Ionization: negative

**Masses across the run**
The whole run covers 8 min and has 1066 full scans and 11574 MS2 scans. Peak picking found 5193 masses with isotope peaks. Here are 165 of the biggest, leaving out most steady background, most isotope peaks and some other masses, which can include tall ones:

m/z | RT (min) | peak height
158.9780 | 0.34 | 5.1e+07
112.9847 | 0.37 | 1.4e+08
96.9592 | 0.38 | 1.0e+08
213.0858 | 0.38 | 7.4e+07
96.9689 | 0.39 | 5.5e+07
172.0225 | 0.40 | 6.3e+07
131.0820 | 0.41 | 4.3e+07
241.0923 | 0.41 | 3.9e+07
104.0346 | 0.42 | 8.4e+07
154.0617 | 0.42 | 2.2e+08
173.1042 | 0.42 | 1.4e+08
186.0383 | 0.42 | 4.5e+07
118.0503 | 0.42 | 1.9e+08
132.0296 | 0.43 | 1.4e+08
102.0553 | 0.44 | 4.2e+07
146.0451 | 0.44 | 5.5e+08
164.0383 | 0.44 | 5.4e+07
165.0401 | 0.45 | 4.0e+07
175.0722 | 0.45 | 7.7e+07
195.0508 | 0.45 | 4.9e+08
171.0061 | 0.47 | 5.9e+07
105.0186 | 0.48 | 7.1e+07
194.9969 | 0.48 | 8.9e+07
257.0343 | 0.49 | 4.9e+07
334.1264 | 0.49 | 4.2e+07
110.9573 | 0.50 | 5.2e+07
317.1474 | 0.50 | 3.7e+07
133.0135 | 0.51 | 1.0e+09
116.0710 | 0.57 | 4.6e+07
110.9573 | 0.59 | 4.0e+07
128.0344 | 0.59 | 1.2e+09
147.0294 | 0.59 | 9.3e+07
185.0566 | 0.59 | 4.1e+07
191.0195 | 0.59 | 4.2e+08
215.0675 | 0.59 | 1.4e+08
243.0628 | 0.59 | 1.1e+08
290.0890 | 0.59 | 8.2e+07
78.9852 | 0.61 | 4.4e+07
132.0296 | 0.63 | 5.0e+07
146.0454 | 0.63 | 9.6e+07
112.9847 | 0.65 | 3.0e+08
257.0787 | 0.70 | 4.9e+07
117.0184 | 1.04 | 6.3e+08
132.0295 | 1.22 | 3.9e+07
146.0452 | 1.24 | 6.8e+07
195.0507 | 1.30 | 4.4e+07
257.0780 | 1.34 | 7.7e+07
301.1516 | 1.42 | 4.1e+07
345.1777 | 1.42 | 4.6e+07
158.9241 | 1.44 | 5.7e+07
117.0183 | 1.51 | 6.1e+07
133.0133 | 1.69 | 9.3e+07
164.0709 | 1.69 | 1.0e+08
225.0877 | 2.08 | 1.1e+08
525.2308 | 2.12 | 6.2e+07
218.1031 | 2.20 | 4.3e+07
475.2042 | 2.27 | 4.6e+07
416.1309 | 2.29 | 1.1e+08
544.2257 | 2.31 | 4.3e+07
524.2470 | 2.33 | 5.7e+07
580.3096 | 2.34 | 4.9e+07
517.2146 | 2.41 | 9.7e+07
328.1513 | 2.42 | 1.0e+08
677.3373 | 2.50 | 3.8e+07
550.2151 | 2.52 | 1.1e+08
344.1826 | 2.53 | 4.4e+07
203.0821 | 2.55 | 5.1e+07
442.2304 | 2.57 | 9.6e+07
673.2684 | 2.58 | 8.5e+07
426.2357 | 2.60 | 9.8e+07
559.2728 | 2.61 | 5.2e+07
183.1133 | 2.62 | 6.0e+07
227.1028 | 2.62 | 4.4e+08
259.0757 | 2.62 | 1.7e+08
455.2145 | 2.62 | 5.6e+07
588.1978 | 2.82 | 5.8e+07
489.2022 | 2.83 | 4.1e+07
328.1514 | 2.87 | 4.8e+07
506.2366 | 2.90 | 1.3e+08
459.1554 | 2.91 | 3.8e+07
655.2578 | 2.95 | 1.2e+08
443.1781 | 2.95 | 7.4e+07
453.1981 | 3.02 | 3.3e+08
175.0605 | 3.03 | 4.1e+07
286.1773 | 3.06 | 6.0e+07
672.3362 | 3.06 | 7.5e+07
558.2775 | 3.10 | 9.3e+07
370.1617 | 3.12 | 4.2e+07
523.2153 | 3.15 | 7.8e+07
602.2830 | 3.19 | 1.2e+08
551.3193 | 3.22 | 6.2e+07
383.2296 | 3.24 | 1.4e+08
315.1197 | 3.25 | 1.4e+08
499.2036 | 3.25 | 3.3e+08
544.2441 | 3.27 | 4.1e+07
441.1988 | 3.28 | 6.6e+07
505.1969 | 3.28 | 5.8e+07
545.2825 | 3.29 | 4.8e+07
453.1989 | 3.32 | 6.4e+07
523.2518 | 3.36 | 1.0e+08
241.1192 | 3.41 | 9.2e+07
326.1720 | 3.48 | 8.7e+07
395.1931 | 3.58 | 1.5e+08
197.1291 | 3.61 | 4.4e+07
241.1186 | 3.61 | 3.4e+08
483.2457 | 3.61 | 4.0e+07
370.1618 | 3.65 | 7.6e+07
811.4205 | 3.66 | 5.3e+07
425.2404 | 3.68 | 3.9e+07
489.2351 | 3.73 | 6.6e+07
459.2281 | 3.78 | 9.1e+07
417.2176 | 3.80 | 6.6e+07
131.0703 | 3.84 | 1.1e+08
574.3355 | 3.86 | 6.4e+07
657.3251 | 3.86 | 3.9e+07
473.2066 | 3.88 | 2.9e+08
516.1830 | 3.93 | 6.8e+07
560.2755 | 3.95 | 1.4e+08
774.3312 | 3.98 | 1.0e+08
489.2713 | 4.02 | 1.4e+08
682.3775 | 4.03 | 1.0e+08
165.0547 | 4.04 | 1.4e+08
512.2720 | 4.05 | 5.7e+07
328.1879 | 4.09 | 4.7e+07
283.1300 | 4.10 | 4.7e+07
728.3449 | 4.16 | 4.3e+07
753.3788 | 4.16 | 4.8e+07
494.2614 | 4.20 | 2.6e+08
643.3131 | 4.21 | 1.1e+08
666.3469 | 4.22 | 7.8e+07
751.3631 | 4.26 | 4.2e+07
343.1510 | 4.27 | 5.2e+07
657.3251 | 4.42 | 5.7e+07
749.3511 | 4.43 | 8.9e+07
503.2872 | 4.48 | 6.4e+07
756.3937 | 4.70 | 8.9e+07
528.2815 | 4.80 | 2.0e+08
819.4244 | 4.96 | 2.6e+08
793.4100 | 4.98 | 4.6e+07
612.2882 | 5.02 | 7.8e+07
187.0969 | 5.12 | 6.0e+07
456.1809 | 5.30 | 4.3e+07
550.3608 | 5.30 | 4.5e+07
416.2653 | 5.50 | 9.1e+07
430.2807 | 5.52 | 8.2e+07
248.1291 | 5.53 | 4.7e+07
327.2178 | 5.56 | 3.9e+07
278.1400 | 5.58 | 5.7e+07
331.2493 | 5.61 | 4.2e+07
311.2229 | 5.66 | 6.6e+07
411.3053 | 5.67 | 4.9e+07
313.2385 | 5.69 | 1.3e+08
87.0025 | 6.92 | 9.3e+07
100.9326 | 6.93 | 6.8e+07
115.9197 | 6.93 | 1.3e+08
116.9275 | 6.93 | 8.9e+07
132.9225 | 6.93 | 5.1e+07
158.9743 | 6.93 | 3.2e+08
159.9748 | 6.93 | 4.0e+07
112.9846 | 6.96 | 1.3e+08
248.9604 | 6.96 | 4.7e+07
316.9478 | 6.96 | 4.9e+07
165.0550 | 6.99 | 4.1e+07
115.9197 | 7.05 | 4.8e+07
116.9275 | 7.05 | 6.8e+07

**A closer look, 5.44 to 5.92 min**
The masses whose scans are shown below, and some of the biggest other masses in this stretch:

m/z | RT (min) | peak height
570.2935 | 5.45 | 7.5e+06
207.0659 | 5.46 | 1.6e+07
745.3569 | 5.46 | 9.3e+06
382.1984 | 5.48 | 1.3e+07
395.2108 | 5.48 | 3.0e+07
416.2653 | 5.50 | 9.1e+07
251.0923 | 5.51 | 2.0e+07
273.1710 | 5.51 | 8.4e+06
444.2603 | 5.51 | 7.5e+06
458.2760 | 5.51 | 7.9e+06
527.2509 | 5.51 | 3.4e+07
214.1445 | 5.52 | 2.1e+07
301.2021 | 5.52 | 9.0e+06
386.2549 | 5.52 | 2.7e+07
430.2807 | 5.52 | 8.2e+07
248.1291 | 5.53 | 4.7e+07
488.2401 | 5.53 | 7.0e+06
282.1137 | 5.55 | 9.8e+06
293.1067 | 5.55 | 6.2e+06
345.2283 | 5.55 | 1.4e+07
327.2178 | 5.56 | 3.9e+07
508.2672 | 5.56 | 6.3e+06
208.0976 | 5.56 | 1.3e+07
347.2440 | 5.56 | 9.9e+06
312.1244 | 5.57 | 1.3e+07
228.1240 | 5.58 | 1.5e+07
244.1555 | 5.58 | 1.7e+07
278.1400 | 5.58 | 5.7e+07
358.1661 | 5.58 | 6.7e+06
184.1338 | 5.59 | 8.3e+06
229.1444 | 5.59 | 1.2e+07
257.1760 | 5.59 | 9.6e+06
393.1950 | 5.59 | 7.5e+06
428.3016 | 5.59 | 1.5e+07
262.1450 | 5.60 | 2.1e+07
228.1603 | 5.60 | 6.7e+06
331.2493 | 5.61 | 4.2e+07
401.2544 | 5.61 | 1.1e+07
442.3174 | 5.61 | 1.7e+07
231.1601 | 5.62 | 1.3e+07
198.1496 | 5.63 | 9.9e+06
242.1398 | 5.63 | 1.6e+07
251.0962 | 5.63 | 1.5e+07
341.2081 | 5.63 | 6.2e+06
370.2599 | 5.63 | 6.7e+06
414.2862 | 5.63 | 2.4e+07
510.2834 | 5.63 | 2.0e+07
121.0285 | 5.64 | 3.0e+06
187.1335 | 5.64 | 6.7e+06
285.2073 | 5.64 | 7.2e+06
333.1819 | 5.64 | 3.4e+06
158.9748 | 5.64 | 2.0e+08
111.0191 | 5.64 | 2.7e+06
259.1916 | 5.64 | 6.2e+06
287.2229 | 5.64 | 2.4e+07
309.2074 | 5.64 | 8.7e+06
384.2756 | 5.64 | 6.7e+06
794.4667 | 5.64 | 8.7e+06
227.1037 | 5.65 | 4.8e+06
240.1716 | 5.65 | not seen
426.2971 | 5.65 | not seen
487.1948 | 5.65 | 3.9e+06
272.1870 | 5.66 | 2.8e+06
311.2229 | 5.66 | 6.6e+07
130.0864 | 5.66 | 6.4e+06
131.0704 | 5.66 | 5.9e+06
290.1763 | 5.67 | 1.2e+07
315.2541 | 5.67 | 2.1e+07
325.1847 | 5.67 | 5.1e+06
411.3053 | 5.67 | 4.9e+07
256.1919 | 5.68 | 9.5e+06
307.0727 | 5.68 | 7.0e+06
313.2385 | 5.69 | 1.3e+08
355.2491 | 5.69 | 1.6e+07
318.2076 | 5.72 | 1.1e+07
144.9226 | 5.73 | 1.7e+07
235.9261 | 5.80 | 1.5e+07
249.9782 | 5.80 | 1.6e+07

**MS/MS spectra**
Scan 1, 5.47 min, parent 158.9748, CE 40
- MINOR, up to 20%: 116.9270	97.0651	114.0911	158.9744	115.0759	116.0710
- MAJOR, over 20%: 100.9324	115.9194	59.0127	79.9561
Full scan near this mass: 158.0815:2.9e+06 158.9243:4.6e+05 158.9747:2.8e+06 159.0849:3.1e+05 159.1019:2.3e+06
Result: Reads as inorganic or metal-containing ion. The spectrum may be mixed.

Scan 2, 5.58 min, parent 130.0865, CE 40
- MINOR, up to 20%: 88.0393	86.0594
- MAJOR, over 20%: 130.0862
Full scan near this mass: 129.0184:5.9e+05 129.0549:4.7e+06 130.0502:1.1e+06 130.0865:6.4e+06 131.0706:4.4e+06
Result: Composition C6H12NO2-; not identified further. Likely class: Carboxylic acids and derivatives.
Peak assignments: 130.0862 C6H12NO2- (precursor); 88.0393 C3H6NO2-; 86.0594 C4H8NO-

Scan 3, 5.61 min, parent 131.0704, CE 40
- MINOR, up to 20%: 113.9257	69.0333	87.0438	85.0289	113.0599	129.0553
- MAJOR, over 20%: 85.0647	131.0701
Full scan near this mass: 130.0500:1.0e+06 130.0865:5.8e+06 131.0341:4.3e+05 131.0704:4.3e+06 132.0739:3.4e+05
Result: Composition C6H11O3-; not identified further. Likely class: Fatty Acyls.
Peak assignments: 131.0701 C6H11O3- (precursor); 85.0647 C5H9O-

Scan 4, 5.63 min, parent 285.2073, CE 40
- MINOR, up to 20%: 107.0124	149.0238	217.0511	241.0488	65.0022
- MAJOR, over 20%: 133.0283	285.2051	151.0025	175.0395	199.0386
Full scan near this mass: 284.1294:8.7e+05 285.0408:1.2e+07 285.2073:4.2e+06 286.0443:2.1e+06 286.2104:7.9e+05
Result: Composition C16H29O4-; not identified further. The spectrum may be mixed.

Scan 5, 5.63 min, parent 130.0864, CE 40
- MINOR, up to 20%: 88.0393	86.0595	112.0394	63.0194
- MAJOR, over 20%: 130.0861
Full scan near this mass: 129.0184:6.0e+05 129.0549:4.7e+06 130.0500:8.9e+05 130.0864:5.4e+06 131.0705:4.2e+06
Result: Composition C6H12NO2-; not identified further. Likely class: Carboxylic acids and derivatives.
Peak assignments: 130.0861 C6H12NO2- (precursor); 88.0393 C3H6NO2-; 86.0595 C4H8NO-

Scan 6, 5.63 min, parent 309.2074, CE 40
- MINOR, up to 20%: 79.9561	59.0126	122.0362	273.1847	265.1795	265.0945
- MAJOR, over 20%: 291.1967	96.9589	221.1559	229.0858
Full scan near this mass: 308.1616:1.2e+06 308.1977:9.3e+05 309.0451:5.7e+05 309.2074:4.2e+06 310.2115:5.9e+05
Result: Tentative formulas, best first: C15H33O4S-, score 0.11. Mass differences fit 2 H2O to 273.1847. By mass alone: 59.0126 C2H3O2-.

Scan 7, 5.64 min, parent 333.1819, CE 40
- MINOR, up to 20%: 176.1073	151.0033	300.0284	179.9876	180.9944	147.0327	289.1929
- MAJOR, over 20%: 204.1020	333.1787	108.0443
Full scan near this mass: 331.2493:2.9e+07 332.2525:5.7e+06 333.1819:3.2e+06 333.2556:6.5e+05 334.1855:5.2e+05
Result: Best ion formula, uncertain: C18H25N2O4-.
Peak assignments: 333.1787 C18H25N2O4- (precursor); 204.1020 C12H14NO2-; 176.1073 C11H14NO-; 108.0443 C6H6NO-

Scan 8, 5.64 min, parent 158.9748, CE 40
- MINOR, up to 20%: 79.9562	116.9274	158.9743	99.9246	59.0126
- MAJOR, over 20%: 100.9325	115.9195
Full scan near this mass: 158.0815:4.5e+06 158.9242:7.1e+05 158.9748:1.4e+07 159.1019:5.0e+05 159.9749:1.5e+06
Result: Reads as inorganic or metal-containing ion.

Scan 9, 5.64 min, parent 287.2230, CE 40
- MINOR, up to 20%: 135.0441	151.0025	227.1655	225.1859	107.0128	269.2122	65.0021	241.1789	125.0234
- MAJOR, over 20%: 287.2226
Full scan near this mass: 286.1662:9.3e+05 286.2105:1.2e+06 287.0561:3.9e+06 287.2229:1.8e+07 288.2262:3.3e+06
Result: Mass differences fit H2O to 269.2122.

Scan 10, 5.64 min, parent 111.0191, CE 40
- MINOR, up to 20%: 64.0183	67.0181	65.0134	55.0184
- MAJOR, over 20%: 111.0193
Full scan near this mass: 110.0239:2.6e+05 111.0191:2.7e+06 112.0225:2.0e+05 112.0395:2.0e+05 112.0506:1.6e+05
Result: Best ion formula, uncertain: C4H3N2O2-.

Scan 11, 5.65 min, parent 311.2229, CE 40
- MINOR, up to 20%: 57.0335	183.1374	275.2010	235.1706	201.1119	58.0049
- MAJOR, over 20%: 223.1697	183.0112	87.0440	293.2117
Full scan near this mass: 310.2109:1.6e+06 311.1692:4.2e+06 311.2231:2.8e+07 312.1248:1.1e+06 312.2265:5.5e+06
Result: Mass differences fit H2O to 293.2117, 2 H2O to 275.2010. By mass alone: 87.0440 C4H7O2-, 57.0335 C3H5O-.

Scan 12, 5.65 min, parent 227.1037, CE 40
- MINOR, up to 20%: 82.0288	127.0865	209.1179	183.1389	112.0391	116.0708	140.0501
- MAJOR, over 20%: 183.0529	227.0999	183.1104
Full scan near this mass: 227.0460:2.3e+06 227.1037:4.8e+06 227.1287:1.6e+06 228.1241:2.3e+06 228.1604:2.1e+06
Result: Likely Pyroglutamylvaline, CC(C)C(NC(=O)C1CCC(=O)N1)C(=O)O or a close isomer (C10H16N2O4, [M-H]-). Likely class: Carboxylic acids and derivatives.
Peak assignments: 227.0999 C10H15N2O4- (precursor); 127.0865 C6H11N2O-; 116.0708 C5H10NO2-; 112.0391 C5H6NO2-; 82.0288 C4H4NO-

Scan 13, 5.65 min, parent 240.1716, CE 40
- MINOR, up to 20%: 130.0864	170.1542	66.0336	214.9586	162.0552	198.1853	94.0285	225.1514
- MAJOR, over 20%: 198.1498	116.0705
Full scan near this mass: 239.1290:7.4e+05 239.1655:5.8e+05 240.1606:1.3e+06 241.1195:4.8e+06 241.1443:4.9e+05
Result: Tentative formulas, best first: C12H22N3O2-, score 0.75. The first would be C12H23N3O2 as [M-H]-. Under C12H22N3O2-: fragment formulas: 198.1498 C11H20NO2-, 170.1542 C10H20NO-, 130.0864 C6H12NO2-, 116.0705 C5H10NO2-, 94.0285 C5H4NO-, 66.0336 C4H4N-.

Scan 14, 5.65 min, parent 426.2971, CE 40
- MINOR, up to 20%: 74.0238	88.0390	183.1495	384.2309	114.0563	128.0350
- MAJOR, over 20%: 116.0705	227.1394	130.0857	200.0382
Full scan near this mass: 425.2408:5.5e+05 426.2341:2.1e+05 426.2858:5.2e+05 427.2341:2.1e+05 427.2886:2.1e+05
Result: By mass alone: 116.0705 C5H10NO2-, 114.0563 C5H8NO2-, 88.0390 C3H6NO2-, 74.0238 C2H4NO2-. Possible markers: 74.0238 (glycinate).

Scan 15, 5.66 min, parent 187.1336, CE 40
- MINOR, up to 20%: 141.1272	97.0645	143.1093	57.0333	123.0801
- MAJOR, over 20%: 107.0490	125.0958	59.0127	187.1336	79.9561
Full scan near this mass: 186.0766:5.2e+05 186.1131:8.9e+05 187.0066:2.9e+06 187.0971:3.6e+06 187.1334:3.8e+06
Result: Composition C10H19O3-; not identified further.
Peak assignments: 187.1336 C10H19O3- (precursor); 141.1272 C9H17O-; 125.0958 C8H13O-; 107.0490 C7H7O-; 97.0645 C6H9O-; 59.0127 C2H3O2-

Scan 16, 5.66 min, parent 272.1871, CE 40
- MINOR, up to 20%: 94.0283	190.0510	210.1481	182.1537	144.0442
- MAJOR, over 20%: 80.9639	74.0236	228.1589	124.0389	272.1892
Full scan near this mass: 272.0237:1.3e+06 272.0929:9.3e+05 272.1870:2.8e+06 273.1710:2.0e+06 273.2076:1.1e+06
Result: Best ion formula, uncertain: C14H26NO4-. The spectrum may be mixed.
Candidates for C14H27NO4 [M-H]-, with the chance of each: Thr-C10:0, CCCCCCCCCC(=O)NC(C(=O)O)C(C)O (in silico), p=0.13; none of these, p=0.87
Peak assignments: 228.1589 C12H22NO3-; 210.1481 C12H20NO2-; 182.1537 C11H20NO-; 124.0389 C6H6NO2-; 94.0283 C5H4NO-; 74.0236 C2H4NO2-

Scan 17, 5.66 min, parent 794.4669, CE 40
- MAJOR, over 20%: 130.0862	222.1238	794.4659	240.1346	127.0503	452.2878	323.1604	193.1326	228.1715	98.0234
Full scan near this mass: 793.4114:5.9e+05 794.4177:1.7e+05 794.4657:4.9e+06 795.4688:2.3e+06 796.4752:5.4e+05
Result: No confident match or formula.

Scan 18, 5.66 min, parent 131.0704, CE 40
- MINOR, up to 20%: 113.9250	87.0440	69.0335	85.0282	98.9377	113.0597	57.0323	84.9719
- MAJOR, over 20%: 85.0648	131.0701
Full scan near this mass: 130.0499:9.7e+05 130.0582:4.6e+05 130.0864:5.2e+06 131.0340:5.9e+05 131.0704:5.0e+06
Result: Composition C6H11O3-; not identified further. Likely class: Fatty Acyls.
Peak assignments: 131.0701 C6H11O3- (precursor); 87.0440 C4H7O2-; 85.0648 C5H9O-; 69.0335 C4H5O-

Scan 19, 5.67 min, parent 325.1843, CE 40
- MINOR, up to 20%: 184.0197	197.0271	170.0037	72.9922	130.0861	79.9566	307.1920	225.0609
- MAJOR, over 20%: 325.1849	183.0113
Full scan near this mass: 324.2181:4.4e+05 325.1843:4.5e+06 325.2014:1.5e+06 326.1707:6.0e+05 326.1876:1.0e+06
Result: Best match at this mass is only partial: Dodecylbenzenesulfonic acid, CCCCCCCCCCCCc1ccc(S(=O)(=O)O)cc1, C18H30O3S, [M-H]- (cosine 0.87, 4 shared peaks). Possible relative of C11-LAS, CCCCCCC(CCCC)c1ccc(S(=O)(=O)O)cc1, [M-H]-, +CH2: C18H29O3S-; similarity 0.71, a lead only. Tentative formulas, best first: C18H29O3S-, score 0.43.

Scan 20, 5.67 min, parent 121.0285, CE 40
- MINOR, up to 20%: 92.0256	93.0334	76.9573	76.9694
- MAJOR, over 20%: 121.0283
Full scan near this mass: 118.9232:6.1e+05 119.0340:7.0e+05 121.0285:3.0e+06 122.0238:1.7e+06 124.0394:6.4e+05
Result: Ion C7H5O2-, likely [M-H]- of C7H6O2; structure open.
Candidates for C7H6O2 [M-H]-, with the chance of each: 3-Hydroxybenzaldehyde, O=Cc1cccc(O)c1, p=0.21; 4-hydroxybenzaldehyde, O=Cc1ccc(O)cc1, p=0.08; 2-Hydroxybenzaldehyde, O=Cc1ccccc1O, p=0.05; none of these, p=0.66
Peak assignments: 121.0283 C7H5O2- (precursor); 93.0334 C6H5O-

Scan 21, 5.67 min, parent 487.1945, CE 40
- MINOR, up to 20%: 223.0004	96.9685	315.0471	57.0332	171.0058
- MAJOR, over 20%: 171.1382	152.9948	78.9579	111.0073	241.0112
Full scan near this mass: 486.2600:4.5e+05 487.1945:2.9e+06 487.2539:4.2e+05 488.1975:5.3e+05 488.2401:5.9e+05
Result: Lipid: LPI 10:0 (C19H37O12P, [M-H]-).
Peak assignments: 315.0471 C9H16O10P-; 171.1382 C10H19O2-; 152.9948 C3H6O5P-; 111.0073 C5H3O3-; 96.9685 H2O4P-; 78.9579 O3P-; 57.0332 C3H5O-

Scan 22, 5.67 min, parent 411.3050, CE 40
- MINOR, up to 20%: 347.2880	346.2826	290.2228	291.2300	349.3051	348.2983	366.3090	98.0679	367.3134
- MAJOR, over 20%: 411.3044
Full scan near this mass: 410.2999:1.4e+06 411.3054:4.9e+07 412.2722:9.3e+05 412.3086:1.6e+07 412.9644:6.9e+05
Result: Mass differences fit CO2 to 367.3134, CH2O2 + H2O to 347.2880.

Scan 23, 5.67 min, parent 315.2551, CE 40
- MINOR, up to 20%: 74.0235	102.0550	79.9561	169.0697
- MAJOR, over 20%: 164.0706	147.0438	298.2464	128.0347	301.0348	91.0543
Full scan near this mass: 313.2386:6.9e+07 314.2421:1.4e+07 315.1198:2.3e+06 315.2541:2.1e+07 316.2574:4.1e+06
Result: By mass alone: 102.0550 C4H8NO2-, 91.0543 C7H7-, 74.0235 C2H4NO2-. Possible markers: 74.0235 (glycinate).

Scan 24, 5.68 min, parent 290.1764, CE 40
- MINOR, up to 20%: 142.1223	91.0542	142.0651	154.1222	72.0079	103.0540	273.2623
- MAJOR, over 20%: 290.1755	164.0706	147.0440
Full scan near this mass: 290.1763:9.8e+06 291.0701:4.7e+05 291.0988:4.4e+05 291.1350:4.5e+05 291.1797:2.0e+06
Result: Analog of 2-pentanamido-3-phenylpropanoic acid (CCCCC(=O)NC(Cc1ccccc1)C(=O)O); mass difference +42.0470, +C3H6. Formula C17H25NO3, [M-H]-.
Peak assignments: 290.1755 C17H24NO3- (precursor); 164.0706 C9H10NO2-; 154.1222 C9H16NO-; 147.0440 C9H7O2-; 142.1223 C8H16NO-; 103.0540 C8H7-; 91.0542 C7H7-; 72.0079 C2H2NO2-

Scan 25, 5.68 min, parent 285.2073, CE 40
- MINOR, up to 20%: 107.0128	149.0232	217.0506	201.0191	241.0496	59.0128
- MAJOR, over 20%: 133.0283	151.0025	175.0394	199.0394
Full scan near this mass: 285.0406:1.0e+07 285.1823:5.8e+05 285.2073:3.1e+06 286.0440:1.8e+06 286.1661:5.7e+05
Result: Composition C16H29O4-; not identified further. The spectrum may be mixed.

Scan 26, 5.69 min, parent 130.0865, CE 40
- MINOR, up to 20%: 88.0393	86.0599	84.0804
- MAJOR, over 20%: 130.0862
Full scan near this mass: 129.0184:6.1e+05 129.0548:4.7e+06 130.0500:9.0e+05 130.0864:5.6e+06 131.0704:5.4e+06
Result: Composition C6H12NO2-; not identified further. Likely class: Carboxylic acids and derivatives.
Peak assignments: 130.0862 C6H12NO2- (precursor); 88.0393 C3H6NO2-; 86.0599 C4H8NO-; 84.0804 C5H10N-

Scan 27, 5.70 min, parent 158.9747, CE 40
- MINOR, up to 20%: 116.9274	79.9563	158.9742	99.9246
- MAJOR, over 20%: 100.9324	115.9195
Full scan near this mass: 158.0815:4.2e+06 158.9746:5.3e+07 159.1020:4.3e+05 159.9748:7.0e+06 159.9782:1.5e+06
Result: Reads as inorganic or metal-containing ion.

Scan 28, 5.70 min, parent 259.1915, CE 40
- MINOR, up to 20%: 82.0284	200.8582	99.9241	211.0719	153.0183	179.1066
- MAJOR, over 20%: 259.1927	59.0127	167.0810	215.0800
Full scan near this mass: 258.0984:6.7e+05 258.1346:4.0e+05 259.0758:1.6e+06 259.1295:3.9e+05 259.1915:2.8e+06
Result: By mass alone: 59.0127 C2H3O2-. The spectrum may be mixed.

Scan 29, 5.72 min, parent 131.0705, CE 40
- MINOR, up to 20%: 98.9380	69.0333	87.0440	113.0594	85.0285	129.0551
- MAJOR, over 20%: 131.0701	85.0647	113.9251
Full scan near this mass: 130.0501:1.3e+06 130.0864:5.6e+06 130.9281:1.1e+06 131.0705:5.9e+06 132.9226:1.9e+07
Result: Composition C6H11O3-; not identified further. Likely class: Fatty Acyls.
Peak assignments: 131.0701 C6H11O3- (precursor); 85.0647 C5H9O-; 69.0333 C4H5O-

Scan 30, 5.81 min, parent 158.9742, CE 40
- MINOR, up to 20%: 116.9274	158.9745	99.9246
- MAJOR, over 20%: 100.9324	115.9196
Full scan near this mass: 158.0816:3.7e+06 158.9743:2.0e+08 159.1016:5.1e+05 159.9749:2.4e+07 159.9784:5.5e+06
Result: Reads as inorganic or metal-containing ion.

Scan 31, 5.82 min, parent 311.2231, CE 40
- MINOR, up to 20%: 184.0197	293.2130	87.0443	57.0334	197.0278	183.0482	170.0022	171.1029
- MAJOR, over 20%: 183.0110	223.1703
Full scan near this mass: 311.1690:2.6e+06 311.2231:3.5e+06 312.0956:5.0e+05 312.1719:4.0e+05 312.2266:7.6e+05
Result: Composition C18H31O4-; not identified further.

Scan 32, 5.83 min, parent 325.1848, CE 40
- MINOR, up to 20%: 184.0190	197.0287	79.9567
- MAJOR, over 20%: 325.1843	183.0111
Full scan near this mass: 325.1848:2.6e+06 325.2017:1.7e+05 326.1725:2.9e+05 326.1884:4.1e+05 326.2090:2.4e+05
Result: Ion C18H29O3S-, likely [M-H]- of C18H30O3S; structure open. Likely class: Benzene and substituted derivatives.
Candidates for C18H30O3S [M-H]-, with the chance of each: 4-dodecan-3-ylbenzenesulfonic acid, CCCCCCCCCC(CC)c1ccc(S(=O)(=O)O)cc1, p=0.17; 4-dodecan-6-ylbenzenesulfonic acid, CCCCCCC(CCCCC)c1ccc(S(=O)(=O)O)cc1, p=0.12; 4-dodecan-2-ylbenzenesulfonic acid, CCCCCCCCCCC(C)c1ccc(S(=O)(=O)O)cc1, p=0.06; Dodecylbenzenesulfonic acid, CCCCCCCCCCCCc1ccc(S(=O)(=O)O)cc1, p=0.05; none of these, p=0.60
Peak assignments: 325.1843 C18H29O3S- (precursor); 183.0111 C8H7O3S-

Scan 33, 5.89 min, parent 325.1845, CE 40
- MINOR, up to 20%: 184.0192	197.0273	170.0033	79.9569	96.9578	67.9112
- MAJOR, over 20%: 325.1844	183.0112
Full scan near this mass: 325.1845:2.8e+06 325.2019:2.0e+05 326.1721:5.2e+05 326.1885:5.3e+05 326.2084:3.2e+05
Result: Ion C18H29O3S-, likely [M-H]- of C18H30O3S; structure open. Likely class: Benzene and substituted derivatives.
Candidates for C18H30O3S [M-H]-, with the chance of each: 4-dodecan-3-ylbenzenesulfonic acid, CCCCCCCCCC(CC)c1ccc(S(=O)(=O)O)cc1, p=0.17; 4-dodecan-6-ylbenzenesulfonic acid, CCCCCCC(CCCCC)c1ccc(S(=O)(=O)O)cc1, p=0.12; 4-dodecan-2-ylbenzenesulfonic acid, CCCCCCCCCCC(C)c1ccc(S(=O)(=O)O)cc1, p=0.06; Dodecylbenzenesulfonic acid, CCCCCCCCCCCCc1ccc(S(=O)(=O)O)cc1, p=0.05; none of these, p=0.60
Peak assignments: 325.1844 C18H29O3S- (precursor); 197.0273 C9H9O3S-; 183.0112 C8H7O3S-

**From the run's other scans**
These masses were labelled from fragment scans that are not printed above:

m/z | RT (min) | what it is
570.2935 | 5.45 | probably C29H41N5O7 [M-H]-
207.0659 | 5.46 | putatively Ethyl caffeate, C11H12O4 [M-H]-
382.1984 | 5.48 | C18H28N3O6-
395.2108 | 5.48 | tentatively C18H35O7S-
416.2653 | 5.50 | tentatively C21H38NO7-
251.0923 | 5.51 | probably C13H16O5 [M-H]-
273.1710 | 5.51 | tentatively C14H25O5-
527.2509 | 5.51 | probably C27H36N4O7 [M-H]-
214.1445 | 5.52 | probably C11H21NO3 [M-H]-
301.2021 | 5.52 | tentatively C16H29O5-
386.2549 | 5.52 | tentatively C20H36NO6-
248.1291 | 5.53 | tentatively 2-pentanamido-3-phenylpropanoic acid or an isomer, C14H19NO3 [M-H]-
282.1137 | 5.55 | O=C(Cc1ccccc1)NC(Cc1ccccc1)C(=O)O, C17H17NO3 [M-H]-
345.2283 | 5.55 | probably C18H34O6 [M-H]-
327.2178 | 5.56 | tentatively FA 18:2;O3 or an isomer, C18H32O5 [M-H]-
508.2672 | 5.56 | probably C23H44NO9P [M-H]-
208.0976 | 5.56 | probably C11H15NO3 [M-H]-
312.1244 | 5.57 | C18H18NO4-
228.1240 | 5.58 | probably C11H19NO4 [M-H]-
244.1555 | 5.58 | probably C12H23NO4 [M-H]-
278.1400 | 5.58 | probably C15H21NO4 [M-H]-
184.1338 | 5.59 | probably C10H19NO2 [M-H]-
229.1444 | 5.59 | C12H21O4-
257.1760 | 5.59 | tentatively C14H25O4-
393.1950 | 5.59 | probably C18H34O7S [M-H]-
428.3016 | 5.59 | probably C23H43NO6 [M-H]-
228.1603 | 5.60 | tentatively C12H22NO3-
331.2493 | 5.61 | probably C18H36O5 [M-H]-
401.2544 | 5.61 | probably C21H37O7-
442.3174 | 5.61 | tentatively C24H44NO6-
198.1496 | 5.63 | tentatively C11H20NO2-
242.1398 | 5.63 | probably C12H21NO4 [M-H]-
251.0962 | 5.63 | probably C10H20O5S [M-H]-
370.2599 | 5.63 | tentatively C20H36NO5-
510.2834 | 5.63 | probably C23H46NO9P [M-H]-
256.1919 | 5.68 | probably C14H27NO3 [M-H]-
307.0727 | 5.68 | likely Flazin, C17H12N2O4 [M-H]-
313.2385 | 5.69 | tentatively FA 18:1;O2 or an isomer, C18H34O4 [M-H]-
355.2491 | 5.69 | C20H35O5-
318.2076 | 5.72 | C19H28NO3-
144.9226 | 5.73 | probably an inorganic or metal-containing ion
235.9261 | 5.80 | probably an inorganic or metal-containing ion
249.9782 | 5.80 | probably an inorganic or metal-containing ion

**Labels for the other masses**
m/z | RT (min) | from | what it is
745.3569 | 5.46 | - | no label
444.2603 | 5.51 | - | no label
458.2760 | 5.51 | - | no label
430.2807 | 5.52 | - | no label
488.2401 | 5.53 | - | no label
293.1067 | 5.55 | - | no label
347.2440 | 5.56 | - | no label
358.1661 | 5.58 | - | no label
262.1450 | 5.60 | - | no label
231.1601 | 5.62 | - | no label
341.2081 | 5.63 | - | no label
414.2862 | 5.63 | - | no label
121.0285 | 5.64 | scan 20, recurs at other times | probably C7H6O2 [M-H]- (perhaps background, or a peak's tail)
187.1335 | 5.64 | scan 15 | C10H19O3-
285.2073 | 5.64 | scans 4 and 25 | probably C16H29O4- (the spectrum may be mixed)
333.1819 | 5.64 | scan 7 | tentatively C18H25N2O4-
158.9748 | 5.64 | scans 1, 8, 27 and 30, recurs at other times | probably an inorganic or metal-containing ion (perhaps background, or a peak's tail)
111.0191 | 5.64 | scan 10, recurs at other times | tentatively C4H3N2O2- (perhaps background, or a peak's tail)
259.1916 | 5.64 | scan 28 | no label
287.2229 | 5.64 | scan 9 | no label
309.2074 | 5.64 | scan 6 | no label
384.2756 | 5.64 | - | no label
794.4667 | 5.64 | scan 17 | no label
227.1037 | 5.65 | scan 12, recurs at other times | likely Pyroglutamylvaline or an isomer, C10H16N2O4 [M-H]- (perhaps background, or a peak's tail)
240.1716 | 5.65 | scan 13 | no label
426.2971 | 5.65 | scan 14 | no label
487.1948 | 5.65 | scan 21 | LPI 10:0, C19H37O12P [M-H]-
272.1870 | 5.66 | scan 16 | tentatively C14H26NO4- (the spectrum may be mixed)
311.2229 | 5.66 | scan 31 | probably C18H31O4-
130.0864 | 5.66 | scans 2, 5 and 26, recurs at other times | C6H12NO2- (perhaps background, or a peak's tail)
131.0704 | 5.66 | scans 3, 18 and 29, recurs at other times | C6H11O3- (perhaps background, or a peak's tail)
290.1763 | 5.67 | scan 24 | probably C17H25NO3 [M-H]-
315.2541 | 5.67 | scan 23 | no label
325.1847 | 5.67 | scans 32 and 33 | probably C18H30O3S [M-H]-
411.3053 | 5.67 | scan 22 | no label